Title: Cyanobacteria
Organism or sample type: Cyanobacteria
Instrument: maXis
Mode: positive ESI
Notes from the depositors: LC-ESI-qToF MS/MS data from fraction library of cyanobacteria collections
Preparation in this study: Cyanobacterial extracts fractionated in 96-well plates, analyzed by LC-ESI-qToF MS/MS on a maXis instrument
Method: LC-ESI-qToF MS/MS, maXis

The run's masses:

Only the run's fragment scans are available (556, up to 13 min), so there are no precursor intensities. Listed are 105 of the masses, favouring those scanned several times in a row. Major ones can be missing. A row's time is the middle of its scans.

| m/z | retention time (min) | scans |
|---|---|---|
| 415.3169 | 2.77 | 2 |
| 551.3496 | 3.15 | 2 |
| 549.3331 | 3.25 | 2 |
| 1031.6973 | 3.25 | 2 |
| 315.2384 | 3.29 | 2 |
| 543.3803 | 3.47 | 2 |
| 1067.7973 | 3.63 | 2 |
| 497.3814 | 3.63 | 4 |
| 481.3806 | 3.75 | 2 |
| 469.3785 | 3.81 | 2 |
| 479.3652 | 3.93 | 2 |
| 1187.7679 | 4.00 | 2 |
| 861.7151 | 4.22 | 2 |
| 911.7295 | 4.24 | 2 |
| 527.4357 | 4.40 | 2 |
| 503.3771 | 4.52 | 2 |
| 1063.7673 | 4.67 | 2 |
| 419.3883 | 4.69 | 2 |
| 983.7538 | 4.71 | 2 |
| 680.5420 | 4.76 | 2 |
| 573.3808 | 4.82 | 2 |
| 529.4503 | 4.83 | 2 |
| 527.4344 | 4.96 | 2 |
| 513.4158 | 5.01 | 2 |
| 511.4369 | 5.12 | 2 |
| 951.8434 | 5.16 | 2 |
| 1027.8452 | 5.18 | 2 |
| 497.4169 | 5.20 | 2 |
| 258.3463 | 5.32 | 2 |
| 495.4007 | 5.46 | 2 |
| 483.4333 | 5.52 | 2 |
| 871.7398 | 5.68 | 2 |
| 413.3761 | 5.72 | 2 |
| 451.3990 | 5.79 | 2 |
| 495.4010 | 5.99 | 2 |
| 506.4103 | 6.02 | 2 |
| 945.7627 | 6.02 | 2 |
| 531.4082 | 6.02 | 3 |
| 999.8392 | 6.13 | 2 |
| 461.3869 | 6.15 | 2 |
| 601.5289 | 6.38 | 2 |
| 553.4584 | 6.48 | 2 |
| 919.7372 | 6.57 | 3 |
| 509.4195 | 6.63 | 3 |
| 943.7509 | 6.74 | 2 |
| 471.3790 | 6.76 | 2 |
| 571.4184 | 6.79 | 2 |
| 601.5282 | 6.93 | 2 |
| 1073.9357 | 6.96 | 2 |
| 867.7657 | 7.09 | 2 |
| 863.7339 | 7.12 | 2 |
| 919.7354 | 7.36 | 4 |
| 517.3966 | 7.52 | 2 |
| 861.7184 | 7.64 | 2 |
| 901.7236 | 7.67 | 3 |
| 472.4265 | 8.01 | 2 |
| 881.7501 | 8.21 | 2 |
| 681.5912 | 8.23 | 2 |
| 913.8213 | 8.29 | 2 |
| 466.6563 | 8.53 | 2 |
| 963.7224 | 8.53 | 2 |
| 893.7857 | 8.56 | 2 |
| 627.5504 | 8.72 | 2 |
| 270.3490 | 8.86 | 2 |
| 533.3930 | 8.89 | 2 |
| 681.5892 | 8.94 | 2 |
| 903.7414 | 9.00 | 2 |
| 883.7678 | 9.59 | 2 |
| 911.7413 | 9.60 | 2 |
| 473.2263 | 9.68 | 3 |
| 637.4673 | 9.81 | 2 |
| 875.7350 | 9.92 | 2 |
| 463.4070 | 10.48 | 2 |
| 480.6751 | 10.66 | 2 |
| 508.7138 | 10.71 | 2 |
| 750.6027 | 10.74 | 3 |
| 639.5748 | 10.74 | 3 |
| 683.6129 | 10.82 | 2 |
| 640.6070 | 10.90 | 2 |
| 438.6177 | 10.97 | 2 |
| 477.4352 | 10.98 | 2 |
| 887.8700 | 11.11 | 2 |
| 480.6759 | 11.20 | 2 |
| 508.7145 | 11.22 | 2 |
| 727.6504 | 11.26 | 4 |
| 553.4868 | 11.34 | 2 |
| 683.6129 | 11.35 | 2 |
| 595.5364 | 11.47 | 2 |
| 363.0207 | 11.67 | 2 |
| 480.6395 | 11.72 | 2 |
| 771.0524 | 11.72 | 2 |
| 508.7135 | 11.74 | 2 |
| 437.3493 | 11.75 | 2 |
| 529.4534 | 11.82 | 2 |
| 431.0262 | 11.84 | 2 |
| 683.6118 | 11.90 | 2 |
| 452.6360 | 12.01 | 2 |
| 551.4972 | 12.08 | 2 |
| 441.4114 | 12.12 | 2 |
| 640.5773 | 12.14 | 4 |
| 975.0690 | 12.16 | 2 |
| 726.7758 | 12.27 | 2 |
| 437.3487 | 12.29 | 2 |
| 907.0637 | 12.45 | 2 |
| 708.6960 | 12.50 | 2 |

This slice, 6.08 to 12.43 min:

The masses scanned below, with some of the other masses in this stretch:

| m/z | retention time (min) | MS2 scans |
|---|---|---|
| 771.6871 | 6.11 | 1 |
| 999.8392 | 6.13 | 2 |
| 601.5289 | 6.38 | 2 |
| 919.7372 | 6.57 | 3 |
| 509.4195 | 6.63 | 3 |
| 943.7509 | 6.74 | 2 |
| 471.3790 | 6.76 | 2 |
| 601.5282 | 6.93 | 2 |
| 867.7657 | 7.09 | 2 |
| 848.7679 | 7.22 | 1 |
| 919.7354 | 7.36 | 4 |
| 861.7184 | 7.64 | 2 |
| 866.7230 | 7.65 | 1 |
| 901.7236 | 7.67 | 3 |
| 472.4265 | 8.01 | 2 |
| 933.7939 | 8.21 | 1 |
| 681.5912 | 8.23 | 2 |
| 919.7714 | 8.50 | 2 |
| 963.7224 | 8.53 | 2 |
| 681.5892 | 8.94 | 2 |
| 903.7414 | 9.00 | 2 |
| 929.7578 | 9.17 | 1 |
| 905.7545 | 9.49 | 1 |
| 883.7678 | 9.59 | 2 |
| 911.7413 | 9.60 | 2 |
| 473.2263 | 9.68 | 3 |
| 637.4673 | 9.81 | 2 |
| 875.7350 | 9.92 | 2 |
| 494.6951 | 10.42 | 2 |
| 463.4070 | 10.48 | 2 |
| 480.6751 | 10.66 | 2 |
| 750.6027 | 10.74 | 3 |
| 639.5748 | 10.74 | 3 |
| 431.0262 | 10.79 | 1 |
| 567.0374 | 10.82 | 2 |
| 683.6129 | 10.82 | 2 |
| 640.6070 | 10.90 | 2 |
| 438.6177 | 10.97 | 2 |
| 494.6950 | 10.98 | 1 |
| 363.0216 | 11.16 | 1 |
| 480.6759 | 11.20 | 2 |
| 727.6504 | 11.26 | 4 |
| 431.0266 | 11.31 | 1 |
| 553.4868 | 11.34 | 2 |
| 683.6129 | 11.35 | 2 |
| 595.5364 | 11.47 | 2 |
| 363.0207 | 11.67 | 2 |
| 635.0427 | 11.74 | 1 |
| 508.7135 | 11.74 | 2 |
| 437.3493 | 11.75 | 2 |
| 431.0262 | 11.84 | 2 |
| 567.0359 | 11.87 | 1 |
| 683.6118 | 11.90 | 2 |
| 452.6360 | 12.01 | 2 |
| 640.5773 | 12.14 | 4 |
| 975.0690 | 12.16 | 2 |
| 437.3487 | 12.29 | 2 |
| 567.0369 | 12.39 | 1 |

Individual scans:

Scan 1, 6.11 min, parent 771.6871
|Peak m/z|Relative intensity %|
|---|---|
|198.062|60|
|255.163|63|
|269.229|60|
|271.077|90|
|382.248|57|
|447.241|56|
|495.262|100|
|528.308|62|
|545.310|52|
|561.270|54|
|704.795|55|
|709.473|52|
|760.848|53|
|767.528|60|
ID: Tentative composition C50H91O5+.

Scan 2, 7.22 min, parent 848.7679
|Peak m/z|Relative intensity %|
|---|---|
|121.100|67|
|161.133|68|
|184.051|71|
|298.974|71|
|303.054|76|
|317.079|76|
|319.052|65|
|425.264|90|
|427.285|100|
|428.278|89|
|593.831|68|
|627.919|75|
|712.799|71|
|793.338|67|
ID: Tentative composition C53H102NO6+.

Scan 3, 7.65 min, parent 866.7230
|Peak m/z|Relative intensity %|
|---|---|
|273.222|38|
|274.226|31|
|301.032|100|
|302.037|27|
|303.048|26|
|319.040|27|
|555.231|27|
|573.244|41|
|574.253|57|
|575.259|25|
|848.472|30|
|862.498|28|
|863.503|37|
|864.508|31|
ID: Tentative composition C55H96NO6+. Much of the strong signal is not assigned to this ion.

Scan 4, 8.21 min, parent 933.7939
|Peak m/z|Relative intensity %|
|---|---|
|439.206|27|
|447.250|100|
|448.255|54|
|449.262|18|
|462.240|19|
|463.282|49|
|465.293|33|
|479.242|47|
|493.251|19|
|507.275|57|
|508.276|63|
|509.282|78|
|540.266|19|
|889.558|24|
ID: Tentative composition C61H105O6+.

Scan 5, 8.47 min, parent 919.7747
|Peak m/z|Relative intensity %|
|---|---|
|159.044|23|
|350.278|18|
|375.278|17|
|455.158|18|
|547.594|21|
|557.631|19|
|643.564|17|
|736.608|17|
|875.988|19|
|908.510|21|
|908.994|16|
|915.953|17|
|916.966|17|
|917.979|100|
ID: Tentative composition C60H103O6+.

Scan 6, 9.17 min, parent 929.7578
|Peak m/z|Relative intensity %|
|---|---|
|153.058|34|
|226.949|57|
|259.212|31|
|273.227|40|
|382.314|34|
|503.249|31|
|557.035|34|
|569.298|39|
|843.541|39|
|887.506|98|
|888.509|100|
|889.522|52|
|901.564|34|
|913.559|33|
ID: Tentative composition C61H101O6+. Much of the strong signal is not assigned to this ion.

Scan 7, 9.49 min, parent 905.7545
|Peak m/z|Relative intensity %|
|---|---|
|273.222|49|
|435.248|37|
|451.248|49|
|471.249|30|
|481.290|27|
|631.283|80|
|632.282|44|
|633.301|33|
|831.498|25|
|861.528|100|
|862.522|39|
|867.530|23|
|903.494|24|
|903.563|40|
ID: Tentative composition C52H102N2NaO8+. This ion alone may not settle the call.

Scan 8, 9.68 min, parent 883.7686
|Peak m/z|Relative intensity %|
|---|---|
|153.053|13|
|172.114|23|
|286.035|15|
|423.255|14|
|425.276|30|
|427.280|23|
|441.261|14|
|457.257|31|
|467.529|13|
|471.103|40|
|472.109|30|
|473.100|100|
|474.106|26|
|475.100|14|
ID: Tentative composition C52H103N2O8+. This ion alone may not settle the call.

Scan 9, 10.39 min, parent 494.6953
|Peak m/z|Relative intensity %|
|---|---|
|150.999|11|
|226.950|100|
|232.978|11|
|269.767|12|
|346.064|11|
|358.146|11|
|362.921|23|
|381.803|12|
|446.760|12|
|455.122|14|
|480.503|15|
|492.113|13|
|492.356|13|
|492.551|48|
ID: Likely inorganic or metal-containing ion. A better scan would help confirm this.

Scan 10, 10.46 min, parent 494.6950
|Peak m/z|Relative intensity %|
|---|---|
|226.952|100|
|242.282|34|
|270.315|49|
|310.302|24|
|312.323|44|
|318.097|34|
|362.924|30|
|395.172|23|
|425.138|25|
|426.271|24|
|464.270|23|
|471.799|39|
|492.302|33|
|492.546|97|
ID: Likely inorganic or metal-containing ion. A better scan would help confirm this.

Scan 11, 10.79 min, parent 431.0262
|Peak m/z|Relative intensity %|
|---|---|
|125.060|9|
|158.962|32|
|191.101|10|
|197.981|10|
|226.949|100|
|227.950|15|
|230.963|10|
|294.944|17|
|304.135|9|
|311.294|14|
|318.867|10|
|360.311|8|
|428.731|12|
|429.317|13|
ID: Likely inorganic or metal-containing ion. A better scan would help confirm this.

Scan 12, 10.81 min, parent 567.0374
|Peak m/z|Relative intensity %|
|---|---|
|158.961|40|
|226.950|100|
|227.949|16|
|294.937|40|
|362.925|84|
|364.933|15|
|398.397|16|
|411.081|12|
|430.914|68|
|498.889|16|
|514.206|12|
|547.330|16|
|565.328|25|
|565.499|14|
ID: Likely inorganic or metal-containing ion. A better scan would help confirm this.

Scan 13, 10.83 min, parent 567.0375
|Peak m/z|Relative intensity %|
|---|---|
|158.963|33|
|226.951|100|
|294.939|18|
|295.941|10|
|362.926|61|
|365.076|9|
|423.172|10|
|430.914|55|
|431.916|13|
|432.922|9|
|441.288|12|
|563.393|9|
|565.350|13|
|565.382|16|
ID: Likely inorganic or metal-containing ion. A better scan would help confirm this.

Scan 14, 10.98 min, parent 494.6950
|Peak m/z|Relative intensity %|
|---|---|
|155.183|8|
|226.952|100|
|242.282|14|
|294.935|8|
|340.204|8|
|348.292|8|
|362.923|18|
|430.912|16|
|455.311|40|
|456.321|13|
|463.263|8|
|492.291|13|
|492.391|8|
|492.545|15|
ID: Likely inorganic or metal-containing ion. A better scan would help confirm this.

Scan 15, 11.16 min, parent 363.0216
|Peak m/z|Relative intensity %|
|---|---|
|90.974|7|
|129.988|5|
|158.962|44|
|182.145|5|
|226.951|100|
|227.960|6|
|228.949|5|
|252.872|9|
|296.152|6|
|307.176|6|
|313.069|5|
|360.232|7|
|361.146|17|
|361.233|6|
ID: Likely inorganic or metal-containing ion. A better scan would help confirm this.

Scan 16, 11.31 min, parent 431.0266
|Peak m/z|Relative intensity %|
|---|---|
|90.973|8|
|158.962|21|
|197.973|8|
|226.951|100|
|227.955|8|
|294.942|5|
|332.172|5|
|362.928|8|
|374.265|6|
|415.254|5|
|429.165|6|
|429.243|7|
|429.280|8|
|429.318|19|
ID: Likely inorganic or metal-containing ion. A better scan would help confirm this.

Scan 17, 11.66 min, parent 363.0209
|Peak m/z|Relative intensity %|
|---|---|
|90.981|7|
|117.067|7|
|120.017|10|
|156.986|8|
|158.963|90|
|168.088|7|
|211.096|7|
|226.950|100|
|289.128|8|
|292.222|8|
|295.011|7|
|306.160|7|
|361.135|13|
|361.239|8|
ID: Likely inorganic or metal-containing ion.

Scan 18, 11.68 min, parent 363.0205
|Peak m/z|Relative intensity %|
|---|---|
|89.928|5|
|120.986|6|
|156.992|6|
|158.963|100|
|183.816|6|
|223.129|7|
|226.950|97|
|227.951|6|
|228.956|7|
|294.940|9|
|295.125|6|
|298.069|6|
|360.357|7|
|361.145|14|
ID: Likely inorganic or metal-containing ion.

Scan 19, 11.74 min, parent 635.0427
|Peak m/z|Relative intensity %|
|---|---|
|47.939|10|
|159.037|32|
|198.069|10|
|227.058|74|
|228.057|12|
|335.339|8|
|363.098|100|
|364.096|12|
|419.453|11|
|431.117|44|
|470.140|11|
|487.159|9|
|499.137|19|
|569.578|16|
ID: Likely inorganic or metal-containing ion. A better scan would help confirm this.

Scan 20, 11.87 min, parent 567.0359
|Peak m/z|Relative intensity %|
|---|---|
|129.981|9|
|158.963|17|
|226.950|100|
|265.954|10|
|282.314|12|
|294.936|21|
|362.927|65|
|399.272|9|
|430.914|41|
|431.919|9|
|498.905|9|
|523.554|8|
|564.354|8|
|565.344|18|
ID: Likely inorganic or metal-containing ion.

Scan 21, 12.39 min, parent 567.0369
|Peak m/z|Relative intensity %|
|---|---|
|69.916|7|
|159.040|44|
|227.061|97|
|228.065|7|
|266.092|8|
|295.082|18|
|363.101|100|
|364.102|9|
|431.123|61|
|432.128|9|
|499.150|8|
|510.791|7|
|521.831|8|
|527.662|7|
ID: Likely inorganic or metal-containing ion. A better scan would help confirm this.

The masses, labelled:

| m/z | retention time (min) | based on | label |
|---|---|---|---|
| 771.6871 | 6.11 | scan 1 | tentatively C50H91O5+ |
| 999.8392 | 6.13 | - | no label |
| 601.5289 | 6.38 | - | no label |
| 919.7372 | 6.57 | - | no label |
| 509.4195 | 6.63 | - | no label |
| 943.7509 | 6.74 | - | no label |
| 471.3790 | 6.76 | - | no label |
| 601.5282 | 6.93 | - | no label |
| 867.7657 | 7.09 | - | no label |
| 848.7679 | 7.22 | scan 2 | tentatively C53H102NO6+ |
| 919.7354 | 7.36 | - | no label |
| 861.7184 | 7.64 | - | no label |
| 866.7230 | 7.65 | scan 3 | tentatively C55H96NO6+ (the spectrum may be mixed) |
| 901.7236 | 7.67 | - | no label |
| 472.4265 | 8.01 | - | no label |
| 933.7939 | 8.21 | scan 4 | tentatively C61H105O6+ |
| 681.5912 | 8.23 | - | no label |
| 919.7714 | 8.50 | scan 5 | tentatively C60H103O6+ |
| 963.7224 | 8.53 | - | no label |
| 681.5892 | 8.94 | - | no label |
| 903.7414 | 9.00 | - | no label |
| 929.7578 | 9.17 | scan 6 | tentatively C61H101O6+ (the spectrum may be mixed) |
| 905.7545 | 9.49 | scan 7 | tentatively C52H102N2NaO8+ |
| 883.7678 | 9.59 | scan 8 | tentatively C52H103N2O8+ |
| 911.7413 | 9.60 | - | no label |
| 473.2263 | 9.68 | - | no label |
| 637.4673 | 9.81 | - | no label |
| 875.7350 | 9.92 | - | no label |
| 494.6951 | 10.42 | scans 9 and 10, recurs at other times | probably an inorganic or metal-containing ion (perhaps background, or a peak's tail) |
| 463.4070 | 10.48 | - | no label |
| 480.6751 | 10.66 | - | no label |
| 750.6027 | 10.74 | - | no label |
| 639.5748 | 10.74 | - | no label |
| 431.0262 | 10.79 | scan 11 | probably an inorganic or metal-containing ion |
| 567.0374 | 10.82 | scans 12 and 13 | probably an inorganic or metal-containing ion |
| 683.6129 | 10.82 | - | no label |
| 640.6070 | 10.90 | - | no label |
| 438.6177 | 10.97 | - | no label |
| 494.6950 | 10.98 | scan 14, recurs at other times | probably an inorganic or metal-containing ion (perhaps background, or a peak's tail) |
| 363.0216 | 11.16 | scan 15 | probably an inorganic or metal-containing ion |
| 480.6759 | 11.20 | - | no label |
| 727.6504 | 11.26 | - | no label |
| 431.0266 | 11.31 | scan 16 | probably an inorganic or metal-containing ion |
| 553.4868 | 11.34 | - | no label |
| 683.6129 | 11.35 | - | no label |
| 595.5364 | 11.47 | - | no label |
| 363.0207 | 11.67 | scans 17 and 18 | probably an inorganic or metal-containing ion |
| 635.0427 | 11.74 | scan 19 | probably an inorganic or metal-containing ion |
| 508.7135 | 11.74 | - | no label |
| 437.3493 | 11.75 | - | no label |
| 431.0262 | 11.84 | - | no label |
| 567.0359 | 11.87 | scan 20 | probably an inorganic or metal-containing ion |
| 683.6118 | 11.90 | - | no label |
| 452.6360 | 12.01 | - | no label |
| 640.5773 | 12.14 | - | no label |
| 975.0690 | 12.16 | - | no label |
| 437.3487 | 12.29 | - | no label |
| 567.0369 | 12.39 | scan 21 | probably an inorganic or metal-containing ion |